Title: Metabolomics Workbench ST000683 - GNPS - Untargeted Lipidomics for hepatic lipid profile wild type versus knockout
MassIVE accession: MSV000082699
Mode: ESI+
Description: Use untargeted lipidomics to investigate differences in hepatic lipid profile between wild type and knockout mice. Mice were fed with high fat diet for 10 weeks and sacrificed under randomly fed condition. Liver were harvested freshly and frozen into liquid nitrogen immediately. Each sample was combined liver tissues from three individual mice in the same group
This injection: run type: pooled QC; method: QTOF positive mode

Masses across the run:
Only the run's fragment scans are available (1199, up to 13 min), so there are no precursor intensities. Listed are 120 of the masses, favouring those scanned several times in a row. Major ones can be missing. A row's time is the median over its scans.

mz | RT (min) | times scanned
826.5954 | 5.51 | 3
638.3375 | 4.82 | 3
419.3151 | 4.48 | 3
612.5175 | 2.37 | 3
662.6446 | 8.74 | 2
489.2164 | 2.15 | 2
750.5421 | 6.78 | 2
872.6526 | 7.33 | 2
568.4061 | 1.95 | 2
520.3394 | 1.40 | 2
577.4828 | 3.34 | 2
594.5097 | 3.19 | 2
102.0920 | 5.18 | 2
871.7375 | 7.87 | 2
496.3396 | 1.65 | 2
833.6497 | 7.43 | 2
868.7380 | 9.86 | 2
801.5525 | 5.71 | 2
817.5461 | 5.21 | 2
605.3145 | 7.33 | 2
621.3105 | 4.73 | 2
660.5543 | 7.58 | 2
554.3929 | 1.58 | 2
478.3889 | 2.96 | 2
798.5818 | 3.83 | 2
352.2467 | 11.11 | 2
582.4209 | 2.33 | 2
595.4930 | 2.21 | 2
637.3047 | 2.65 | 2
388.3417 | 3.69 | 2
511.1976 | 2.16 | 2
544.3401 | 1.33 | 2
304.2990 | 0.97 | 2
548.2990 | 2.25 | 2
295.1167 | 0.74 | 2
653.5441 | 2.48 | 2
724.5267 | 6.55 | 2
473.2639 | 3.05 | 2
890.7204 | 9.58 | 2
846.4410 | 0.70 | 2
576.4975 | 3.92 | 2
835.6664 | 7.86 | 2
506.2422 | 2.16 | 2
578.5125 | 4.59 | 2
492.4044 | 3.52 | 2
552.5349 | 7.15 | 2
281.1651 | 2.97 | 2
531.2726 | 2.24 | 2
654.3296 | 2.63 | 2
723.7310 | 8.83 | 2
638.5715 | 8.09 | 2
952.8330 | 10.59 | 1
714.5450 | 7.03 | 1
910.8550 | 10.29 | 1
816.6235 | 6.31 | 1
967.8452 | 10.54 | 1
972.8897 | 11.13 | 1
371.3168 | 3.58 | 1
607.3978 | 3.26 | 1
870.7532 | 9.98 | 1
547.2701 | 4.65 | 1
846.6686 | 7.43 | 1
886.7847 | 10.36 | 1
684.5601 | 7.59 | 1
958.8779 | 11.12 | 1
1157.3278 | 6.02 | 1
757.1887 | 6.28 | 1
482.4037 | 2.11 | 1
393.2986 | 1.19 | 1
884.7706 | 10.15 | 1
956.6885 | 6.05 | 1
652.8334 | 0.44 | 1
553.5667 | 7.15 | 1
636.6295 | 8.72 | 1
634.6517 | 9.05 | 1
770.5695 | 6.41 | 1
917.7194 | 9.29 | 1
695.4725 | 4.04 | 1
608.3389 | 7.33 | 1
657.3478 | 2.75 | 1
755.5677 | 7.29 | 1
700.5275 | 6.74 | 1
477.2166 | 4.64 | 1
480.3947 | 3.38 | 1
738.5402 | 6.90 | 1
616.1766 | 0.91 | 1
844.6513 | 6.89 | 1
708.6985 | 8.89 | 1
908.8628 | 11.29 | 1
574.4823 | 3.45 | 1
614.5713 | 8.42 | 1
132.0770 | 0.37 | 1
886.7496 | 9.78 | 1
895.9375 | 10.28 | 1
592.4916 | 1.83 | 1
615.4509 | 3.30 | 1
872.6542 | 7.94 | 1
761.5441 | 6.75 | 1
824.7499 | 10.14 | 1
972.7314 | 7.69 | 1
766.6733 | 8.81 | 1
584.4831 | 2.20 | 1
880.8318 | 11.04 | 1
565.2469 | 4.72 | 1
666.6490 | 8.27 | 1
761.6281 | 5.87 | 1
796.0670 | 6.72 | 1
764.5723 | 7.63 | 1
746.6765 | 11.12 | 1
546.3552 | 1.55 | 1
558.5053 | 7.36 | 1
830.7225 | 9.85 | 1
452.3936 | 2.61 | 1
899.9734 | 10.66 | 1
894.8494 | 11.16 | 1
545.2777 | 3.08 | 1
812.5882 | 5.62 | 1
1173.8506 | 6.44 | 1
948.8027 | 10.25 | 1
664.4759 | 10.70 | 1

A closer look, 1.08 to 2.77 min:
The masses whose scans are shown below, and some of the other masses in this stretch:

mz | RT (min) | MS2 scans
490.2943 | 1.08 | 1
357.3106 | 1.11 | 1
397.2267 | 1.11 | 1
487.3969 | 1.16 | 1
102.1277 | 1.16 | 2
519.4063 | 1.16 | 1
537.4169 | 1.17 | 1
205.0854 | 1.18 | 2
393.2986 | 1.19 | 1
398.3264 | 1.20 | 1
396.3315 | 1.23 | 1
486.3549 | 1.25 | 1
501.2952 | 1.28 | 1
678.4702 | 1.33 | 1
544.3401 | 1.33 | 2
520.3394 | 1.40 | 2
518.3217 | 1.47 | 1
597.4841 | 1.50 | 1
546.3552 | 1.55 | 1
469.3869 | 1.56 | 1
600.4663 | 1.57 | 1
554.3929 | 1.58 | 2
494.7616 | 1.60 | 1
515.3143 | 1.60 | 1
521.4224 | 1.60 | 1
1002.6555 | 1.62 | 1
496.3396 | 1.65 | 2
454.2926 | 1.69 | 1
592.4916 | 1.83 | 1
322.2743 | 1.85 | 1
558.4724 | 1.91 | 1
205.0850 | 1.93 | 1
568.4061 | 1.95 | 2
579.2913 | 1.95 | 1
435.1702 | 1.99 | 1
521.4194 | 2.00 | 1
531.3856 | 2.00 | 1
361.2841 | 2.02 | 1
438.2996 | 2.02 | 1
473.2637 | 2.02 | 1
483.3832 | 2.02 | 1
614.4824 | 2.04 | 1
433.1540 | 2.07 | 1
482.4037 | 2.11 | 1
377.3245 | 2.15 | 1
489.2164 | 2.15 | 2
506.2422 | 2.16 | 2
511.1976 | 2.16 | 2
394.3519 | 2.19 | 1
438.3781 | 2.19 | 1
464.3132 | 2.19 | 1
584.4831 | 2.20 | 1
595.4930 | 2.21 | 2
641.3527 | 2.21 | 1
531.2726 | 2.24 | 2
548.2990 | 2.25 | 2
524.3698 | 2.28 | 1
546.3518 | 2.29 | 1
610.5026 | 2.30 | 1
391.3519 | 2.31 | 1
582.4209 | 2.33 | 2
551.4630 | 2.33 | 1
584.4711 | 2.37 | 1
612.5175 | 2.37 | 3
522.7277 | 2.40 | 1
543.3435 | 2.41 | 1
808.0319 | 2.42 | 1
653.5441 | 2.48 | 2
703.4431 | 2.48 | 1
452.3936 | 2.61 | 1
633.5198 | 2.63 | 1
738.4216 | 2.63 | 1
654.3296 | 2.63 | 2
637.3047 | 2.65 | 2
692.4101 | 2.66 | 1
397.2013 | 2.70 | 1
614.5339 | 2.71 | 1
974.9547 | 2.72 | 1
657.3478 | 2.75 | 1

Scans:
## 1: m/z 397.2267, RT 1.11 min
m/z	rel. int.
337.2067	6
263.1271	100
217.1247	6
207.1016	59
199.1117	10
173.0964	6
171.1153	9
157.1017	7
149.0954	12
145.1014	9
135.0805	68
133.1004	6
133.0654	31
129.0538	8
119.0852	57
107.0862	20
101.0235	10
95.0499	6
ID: Fragments with one fitting formula: 157.1017 C12H13+, 145.1014 C11H13+, 135.0805 C9H11O+, 133.1004 C10H13+, 119.0852 C9H11+, 107.0862 C8H11+, 101.0235 C4H5O3+, 95.0499 C6H7O+. Candidate ion formulas, none certain: C19H33N4O3S+ 0.13.

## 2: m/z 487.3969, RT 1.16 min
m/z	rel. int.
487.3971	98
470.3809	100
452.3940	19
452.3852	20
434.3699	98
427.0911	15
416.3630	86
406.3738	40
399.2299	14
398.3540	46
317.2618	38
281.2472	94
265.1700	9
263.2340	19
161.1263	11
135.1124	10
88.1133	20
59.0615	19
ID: Fragments with one fitting formula: 135.1124 C5H15N2O2+.

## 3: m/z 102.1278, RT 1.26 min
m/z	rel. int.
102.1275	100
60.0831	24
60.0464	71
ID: Ion formula probably C6H16N+.

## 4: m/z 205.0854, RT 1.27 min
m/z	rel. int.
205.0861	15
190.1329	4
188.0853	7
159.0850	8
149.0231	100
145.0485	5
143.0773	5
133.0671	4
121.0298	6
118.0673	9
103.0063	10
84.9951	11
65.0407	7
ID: Composition C12H13O3+; not identified further. This scan alone may not settle the call.
Ranked candidates for C12H14O4 [M+H-H2O]+:
Monobutyl phthalate, CCCCOC(=O)c1ccccc1C(=O)O (0.25)
something else (0.75)
Peak formulas, by exact mass:
149.0231 = C8H5O3+ (C4H8 lost)
205.0861 = C12H13O3+ (precursor)

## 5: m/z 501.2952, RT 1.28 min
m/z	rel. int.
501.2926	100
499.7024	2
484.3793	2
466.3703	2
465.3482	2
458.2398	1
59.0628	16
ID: Ion formula probably C24H47NaO7P+. Another ion of the same compound would help confirm this.

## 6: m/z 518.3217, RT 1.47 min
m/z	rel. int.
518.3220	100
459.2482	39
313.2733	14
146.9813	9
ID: A weak lead: LPC 16:0, C24H50NO7P, [M+Na]+.
Peak formulas, by exact mass:
146.9813 = C2H5NaO4P+
313.2733 = C19H37O3+
459.2482 = C21H41NaO7P+ (C3H9N lost)
518.3220 = C24H50NNaO7P+ (precursor)

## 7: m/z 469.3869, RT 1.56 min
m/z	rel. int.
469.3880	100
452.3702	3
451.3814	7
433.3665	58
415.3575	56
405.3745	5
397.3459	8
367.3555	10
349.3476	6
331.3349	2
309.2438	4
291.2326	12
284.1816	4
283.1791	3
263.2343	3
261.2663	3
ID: C28H53O5+; most likely C28H52O5 as [M+H]+. No structure assigned.
Peak formulas, by exact mass:
309.2438 = C19H33O3+
331.3349 = C24H43+
349.3476 = C24H45O+
367.3555 = C24H47O2+
397.3459 = C28H45O+
405.3745 = C27H49O2+ (CH2O2 + H2O lost)
415.3575 = C28H47O2+ (3 H2O lost)
433.3665 = C28H49O3+ (2 H2O lost)
469.3880 = C28H53O5+ (precursor)

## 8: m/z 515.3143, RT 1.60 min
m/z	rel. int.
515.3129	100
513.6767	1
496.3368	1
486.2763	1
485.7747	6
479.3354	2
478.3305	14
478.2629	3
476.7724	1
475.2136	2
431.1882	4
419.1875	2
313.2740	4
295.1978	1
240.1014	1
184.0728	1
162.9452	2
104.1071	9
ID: Fragments with one fitting formula: 104.1071 C5H14NO+. Often a marker: 104.1071 (choline); isomers are possible.

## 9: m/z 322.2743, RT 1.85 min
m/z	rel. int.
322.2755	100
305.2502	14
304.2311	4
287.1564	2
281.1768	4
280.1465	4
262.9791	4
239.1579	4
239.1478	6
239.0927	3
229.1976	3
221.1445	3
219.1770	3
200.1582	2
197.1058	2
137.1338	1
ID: Ion formula probably C20H36NO2+.

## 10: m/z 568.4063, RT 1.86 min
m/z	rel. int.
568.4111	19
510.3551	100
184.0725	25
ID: No confident match or formula.

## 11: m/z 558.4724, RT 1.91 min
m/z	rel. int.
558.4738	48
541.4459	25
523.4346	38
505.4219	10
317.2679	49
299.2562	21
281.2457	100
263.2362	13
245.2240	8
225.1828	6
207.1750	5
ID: Losses from the precursor: NH3 to 541.4459, H2O + NH3 to 523.4346.

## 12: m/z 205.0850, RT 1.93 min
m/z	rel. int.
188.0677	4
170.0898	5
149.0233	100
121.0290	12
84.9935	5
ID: Tentatively Monobutyl phthalate, CCCCOC(=O)c1ccccc1C(=O)O (C12H14O4, [M+H-H2O]+). Class: Benzene and substituted derivatives. This scan alone may not settle the call.
Ranked candidates for C12H14O4 [M+H-H2O]+:
Monobutyl phthalate, CCCCOC(=O)c1ccccc1C(=O)O (0.64)
something else (0.36)
Peak formulas, by exact mass:
121.0290 = C7H5O2+ (C5H8O lost)
149.0233 = C8H5O3+ (C4H8 lost)

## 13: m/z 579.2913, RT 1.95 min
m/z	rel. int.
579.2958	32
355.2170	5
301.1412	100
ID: Composition C32H44NaO8+; not identified further. This scan alone may not settle the call.
Peak formulas, by exact mass:
301.1412 = C16H22NaO4+
579.2958 = C32H44NaO8+ (precursor)

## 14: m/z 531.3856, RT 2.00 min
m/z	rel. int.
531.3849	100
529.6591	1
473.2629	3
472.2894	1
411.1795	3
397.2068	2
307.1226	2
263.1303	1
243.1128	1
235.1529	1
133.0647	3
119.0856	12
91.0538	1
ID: C27H56NaO8+; most likely C27H56O8 as [M+Na]+. No structure assigned. Another ion of the same compound would help confirm this.
Peak formulas, by exact mass:
91.0538 = C7H7+
119.0856 = C9H11+
133.0647 = C9H9O+
235.1529 = C11H23O5+
531.3849 = C27H56NaO8+ (precursor)

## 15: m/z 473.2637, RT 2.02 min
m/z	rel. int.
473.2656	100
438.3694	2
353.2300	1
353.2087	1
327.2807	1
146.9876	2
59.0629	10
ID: Composition C22H43NaO7P+; not identified further. Another ion of the same compound would help confirm this.

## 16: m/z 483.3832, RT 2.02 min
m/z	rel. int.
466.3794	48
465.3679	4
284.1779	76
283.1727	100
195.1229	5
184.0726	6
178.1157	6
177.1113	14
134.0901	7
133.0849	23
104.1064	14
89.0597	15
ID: Fragments with one fitting formula: 104.1064 C5H14NO+, 89.0597 C4H9O2+. Often a marker: 89.0597 (polyethylene glycol unit); isomers are possible.

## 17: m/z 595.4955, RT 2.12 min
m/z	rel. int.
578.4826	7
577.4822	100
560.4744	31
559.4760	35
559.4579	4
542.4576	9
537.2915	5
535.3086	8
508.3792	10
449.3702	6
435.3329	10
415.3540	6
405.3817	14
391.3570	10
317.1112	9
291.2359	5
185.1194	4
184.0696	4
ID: C36H67O6+; most likely C36H66O6 as [M+H]+. No structure assigned.
Peak formulas, by exact mass:
391.3570 = C26H47O2+
577.4822 = C36H65O5+ (H2O lost)

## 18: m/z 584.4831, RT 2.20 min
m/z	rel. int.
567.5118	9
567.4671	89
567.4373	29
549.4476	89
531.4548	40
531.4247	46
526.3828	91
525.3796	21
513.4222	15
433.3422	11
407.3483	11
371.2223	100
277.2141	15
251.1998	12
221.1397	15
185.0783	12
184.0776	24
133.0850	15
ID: Losses from the precursor: H2O + NH3 to 549.4476.

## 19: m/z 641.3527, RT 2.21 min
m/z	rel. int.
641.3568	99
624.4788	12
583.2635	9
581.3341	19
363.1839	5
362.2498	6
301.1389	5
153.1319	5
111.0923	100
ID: Losses from the precursor: C2H4O2 to 581.3341. Fragments with one fitting formula: 111.0923 C6H11N2+.

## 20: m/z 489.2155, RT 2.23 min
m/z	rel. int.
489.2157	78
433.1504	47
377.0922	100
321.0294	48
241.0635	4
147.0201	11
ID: Ion formula probably C23H39O7P2+. Another ion of the same compound would help confirm this.
Peak formulas, by exact mass:
147.0201 = C5H8O3P+
321.0294 = C11H15O7P2+
377.0922 = C15H23O7P2+
489.2157 = C23H39O7P2+ (precursor)

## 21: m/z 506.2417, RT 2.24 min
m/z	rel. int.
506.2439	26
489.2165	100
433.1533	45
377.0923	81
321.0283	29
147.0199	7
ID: C23H42NO7P2+; most likely C23H38O7P2 as [M+NH4]+. No structure assigned.
Ranked candidates for C23H38O7P2 [M+NH4]+:
CC(C)(C)c1cc(C(C)(C)C)c(OP2OCC3(CO2)COP(=O)(O)OC3)c(C(C)(C)C)c1 (in silico) (0.18)
something else (0.82)
Peak formulas, by exact mass:
147.0199 = C5H8O3P+
321.0283 = C11H15O7P2+
377.0923 = C15H23O7P2+
433.1533 = C19H31O7P2+ (C4H11N lost)
489.2165 = C23H39O7P2+ (NH3 lost)
506.2439 = C23H42NO7P2+ (precursor)

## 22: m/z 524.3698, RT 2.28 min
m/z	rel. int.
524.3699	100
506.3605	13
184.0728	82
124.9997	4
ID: Lipid: LPC 18:0 (C26H54NO7P, [M+H]+). Branching and the place of the chain on the backbone are not determined.
Peak formulas, by exact mass:
124.9997 = C2H6O4P+
184.0728 = C5H15NO4P+
506.3605 = C26H53NO6P+ (H2O lost)
524.3699 = C26H55NO7P+ (precursor)

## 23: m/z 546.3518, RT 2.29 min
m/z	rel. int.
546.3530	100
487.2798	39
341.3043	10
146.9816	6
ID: Elutes with scan 22, and the two masses fit one molecule, C26H54NO7P, as [M+H]+ there and [M+Na]+ here. Probably LPC 18:0, C26H54NO7P, as [M+Na]+.
Peak formulas, by exact mass:
146.9816 = C2H5NaO4P+
341.3043 = C21H41O3+
487.2798 = C23H45NaO7P+ (C3H9N lost)
546.3530 = C26H54NNaO7P+ (precursor)

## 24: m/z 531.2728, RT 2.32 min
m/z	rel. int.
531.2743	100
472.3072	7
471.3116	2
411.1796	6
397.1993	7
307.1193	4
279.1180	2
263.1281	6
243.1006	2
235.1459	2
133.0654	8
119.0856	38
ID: Ion formula probably C33H39O6+. Another ion of the same compound would help confirm this.
Peak formulas, by exact mass:
119.0856 = C9H11+
133.0654 = C9H9O+
243.1006 = C15H15O3+
263.1281 = C15H19O4+
279.1180 = C22H15+
397.1993 = C24H29O5+
411.1796 = C24H27O6+
531.2743 = C33H39O6+ (precursor)

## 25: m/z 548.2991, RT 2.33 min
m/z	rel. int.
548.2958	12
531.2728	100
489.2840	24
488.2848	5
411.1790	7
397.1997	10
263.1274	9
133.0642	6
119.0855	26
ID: C33H42NO6+; most likely C33H38O6 as [M+NH4]+. No structure assigned.
Peak formulas, by exact mass:
119.0855 = C9H11+
133.0642 = C9H9O+
263.1274 = C15H19O4+
397.1997 = C24H29O5+
411.1790 = C24H27O6+
531.2728 = C33H39O6+ (NH3 lost)
548.2958 = C33H42NO6+ (precursor)

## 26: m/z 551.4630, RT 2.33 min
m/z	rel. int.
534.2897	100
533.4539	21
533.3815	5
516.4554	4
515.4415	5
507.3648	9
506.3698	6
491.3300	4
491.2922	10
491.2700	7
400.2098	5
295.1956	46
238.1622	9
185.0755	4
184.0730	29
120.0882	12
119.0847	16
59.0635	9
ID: Losses from the precursor: H2O to 533.4539. Fragments with one fitting formula: 119.0847 C9H11+.

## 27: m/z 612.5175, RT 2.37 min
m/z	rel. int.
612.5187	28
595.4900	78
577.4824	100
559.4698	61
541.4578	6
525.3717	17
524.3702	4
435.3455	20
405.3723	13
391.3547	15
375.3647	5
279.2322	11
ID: C36H70NO6+; most likely C36H66O6 as [M+NH4]+. No structure assigned.
Peak formulas, by exact mass:
279.2322 = C18H31O2+
391.3547 = C26H47O2+
405.3723 = C27H49O2+
559.4698 = C36H63O4+ (2 H2O + NH3 lost)
577.4824 = C36H65O5+ (H2O + NH3 lost)
595.4900 = C36H67O6+ (NH3 lost)
612.5187 = C36H70NO6+ (precursor)

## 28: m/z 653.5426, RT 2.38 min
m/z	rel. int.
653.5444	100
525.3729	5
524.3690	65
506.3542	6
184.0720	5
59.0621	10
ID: Ion formula probably C38H73N2O6+. Another ion of the same compound would help confirm this.

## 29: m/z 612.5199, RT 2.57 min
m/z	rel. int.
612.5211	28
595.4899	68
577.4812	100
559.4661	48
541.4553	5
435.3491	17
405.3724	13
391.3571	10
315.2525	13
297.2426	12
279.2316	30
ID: C36H70NO6+; most likely C36H66O6 as [M+NH4]+. No structure assigned.
Peak formulas, by exact mass:
279.2316 = C18H31O2+
297.2426 = C18H33O3+
315.2525 = C18H35O4+
391.3571 = C26H47O2+
405.3724 = C27H49O2+
577.4812 = C36H65O5+ (H2O + NH3 lost)
595.4899 = C36H67O6+ (NH3 lost)
612.5211 = C36H70NO6+ (precursor)

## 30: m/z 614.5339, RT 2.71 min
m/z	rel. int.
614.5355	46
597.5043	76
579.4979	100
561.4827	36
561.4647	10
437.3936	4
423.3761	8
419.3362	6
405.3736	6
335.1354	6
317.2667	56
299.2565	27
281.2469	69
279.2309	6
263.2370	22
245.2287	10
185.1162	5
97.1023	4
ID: C36H72NO6+; most likely C36H68O6 as [M+NH4]+. No structure assigned.
Peak formulas, by exact mass:
185.1162 = C10H17O3+
263.2370 = C18H31O+
279.2309 = C18H31O2+
281.2469 = C18H33O2+
299.2565 = C18H35O3+
317.2667 = C18H37O4+
419.3362 = C23H47O6+
579.4979 = C36H67O5+ (H2O + NH3 lost)
614.5355 = C36H72NO6+ (precursor)

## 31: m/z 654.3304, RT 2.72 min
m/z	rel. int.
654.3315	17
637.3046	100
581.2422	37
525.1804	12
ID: Tentatively CC(C)(C)c1ccc(OP2(=O)OCC3(CO2)COP(=O)(Oc2ccc(C(C)(C)C)cc2C(C)(C)C)OC3)c(C(C)(C)C)c1 (C33H50O8P2, [M+NH4]+).
Ranked candidates for C33H50O8P2 [M+NH4]+:
CC(C)(C)c1ccc(OP2(=O)OCC3(CO2)COP(=O)(Oc2ccc(C(C)(C)C)cc2C(C)(C)C)OC3)c(C(C)(C)C)c1 (0.63)
something else (0.37)
Peak formulas, by exact mass:
525.1804 = C25H35O8P2+
581.2422 = C29H43O8P2+ (C4H11N lost)
637.3046 = C33H51O8P2+ (NH3 lost)
654.3315 = C33H54NO8P2+ (precursor)

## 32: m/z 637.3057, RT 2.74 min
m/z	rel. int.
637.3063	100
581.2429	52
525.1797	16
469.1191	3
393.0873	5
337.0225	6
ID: Elutes with scan 31, and the two masses fit one molecule, C33H50O8P2, as [M+NH4]+ there and [M+H]+ here. The ion is then C33H51O8P2+.
Peak formulas, by exact mass:
337.0225 = C11H15O8P2+
393.0873 = C15H23O8P2+
469.1191 = C21H27O8P2+
525.1797 = C25H35O8P2+
581.2429 = C29H43O8P2+ (C4H8 lost)
637.3063 = C33H51O8P2+ (precursor)

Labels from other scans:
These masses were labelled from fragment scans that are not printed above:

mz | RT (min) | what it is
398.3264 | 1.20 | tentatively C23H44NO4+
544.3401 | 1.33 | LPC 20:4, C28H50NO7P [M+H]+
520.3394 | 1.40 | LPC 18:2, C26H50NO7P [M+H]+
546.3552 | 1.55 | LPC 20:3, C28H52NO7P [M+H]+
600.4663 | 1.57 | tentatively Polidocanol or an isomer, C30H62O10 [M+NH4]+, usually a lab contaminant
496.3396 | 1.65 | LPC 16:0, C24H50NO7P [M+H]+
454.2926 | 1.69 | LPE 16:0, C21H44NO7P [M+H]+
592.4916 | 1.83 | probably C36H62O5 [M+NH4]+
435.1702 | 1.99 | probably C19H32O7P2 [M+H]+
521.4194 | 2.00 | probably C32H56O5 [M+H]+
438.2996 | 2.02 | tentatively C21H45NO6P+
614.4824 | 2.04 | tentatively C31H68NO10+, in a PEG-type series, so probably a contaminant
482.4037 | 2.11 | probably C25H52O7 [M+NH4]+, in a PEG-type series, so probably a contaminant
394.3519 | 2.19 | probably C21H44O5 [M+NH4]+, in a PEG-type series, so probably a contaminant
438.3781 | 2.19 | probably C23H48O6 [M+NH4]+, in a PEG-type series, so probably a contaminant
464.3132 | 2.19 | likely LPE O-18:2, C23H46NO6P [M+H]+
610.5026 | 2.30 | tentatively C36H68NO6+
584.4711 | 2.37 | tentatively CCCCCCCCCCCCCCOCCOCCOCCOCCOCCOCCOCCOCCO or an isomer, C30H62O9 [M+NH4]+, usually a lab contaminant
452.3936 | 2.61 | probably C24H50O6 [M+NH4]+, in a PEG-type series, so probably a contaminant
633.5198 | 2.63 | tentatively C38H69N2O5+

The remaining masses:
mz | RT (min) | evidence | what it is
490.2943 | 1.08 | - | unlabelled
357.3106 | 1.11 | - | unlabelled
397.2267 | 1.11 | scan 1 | unlabelled
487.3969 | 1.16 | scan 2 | unlabelled
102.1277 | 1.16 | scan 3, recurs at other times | tentatively C6H16N+ (perhaps background, or a peak's tail)
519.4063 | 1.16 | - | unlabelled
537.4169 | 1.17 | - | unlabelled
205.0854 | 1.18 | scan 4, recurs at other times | probably C12H13O3+ (perhaps background, or a peak's tail)
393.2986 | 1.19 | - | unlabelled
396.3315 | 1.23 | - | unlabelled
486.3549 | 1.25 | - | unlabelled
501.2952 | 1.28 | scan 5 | tentatively C24H47NaO7P+
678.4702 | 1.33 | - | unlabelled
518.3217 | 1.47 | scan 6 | tentatively LPC 16:0, C24H50NO7P [M+Na]+
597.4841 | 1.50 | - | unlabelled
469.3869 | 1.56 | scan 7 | probably C28H52O5 [M+H]+
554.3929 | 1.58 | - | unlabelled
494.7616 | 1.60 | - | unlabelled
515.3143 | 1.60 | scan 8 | unlabelled
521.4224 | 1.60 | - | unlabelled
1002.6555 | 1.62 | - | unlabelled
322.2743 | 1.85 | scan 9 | tentatively C20H36NO2+
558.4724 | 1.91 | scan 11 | unlabelled
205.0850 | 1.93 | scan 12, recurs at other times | tentatively Monobutyl phthalate, C12H14O4 [M+H-H2O]+, usually a lab contaminant (perhaps background, or a peak's tail)
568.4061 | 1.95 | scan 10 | unlabelled
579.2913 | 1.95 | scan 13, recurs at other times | probably C32H44NaO8+ (perhaps background, or a peak's tail)
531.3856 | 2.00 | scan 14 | probably C27H56O8 [M+Na]+
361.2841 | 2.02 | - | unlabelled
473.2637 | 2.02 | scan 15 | probably C22H43NaO7P+
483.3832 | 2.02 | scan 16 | unlabelled
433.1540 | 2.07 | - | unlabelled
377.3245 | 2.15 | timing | probably [M+H]+ of the molecule that gives 394.3519 (C21H44O5), in a PEG-type series, so probably a contaminant
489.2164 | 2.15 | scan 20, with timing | probably [M+H]+ of the molecule that gives 506.2422 (C23H38O7P2)
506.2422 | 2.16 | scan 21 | probably C23H38O7P2 [M+NH4]+
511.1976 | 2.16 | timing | probably [M+Na]+ of the molecule that gives 506.2422 (C23H38O7P2)
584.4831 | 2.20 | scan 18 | unlabelled
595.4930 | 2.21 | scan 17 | probably C36H66O6 [M+H]+
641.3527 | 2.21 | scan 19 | unlabelled
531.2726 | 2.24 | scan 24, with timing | probably [M+H]+ of the molecule that gives 548.2990 (C33H38O6)
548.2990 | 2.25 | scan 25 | probably C33H38O6 [M+NH4]+
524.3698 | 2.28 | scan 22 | LPC 18:0, C26H54NO7P [M+H]+
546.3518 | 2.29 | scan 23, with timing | probably [M+Na]+ of the molecule that gives 524.3698 (LPC 18:0)
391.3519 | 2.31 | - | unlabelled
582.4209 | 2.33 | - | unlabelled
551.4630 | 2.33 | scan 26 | unlabelled
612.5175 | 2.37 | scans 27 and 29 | probably C36H66O6 [M+NH4]+
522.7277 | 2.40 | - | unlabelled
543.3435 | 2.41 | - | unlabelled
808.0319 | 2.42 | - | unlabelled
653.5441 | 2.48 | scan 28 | tentatively C38H73N2O6+
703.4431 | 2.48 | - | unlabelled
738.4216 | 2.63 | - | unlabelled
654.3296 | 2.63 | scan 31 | tentatively CC(C)(C)c1ccc(OP2(=O)OCC3(CO2)COP(=O)(Oc2ccc(C(C)(C)C)cc2C(C)(C)C)OC3)c(C(C)(C)C)c1, C33H50O8P2 [M+NH4]+, usually a lab contaminant
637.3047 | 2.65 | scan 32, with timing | probably [M+H]+ of the molecule that gives 654.3296 (C33H50O8P2), usually a lab contaminant
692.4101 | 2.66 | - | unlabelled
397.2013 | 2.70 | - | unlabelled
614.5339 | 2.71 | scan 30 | probably C36H68O6 [M+NH4]+
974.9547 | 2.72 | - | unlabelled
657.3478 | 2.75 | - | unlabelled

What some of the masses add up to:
- At 2.16 min, 3 masses probably come from one molecule, C23H38O7P2: 506.2422 [M+NH4]+, 489.2164 [M+H]+ and 511.1976 [M+Na]+.
- At 2.19 min, 2 masses probably come from one molecule, C21H44O5, in a PEG-type series, so probably a contaminant: 394.3519 [M+NH4]+ and 377.3245 [M+H]+.
- At 2.25 min, 2 masses probably come from one molecule, C33H38O6: 548.2990 [M+NH4]+ and 531.2726 [M+H]+.
- At 2.28 min, 2 masses probably come from one molecule, LPC 18:0 (C26H54NO7P): 524.3698 [M+H]+ and 546.3518 [M+Na]+.
- At 2.63 min, 2 masses probably come from one molecule, tentatively CC(C)(C)c1ccc(OP2(=O)OCC3(CO2)COP(=O)(Oc2ccc(C(C)(C)C)cc2C(C)(C)C)OC3)c(C(C)(C)C)c1 (C33H50O8P2), usually a lab contaminant: 654.3296 [M+NH4]+ and 637.3047 [M+H]+.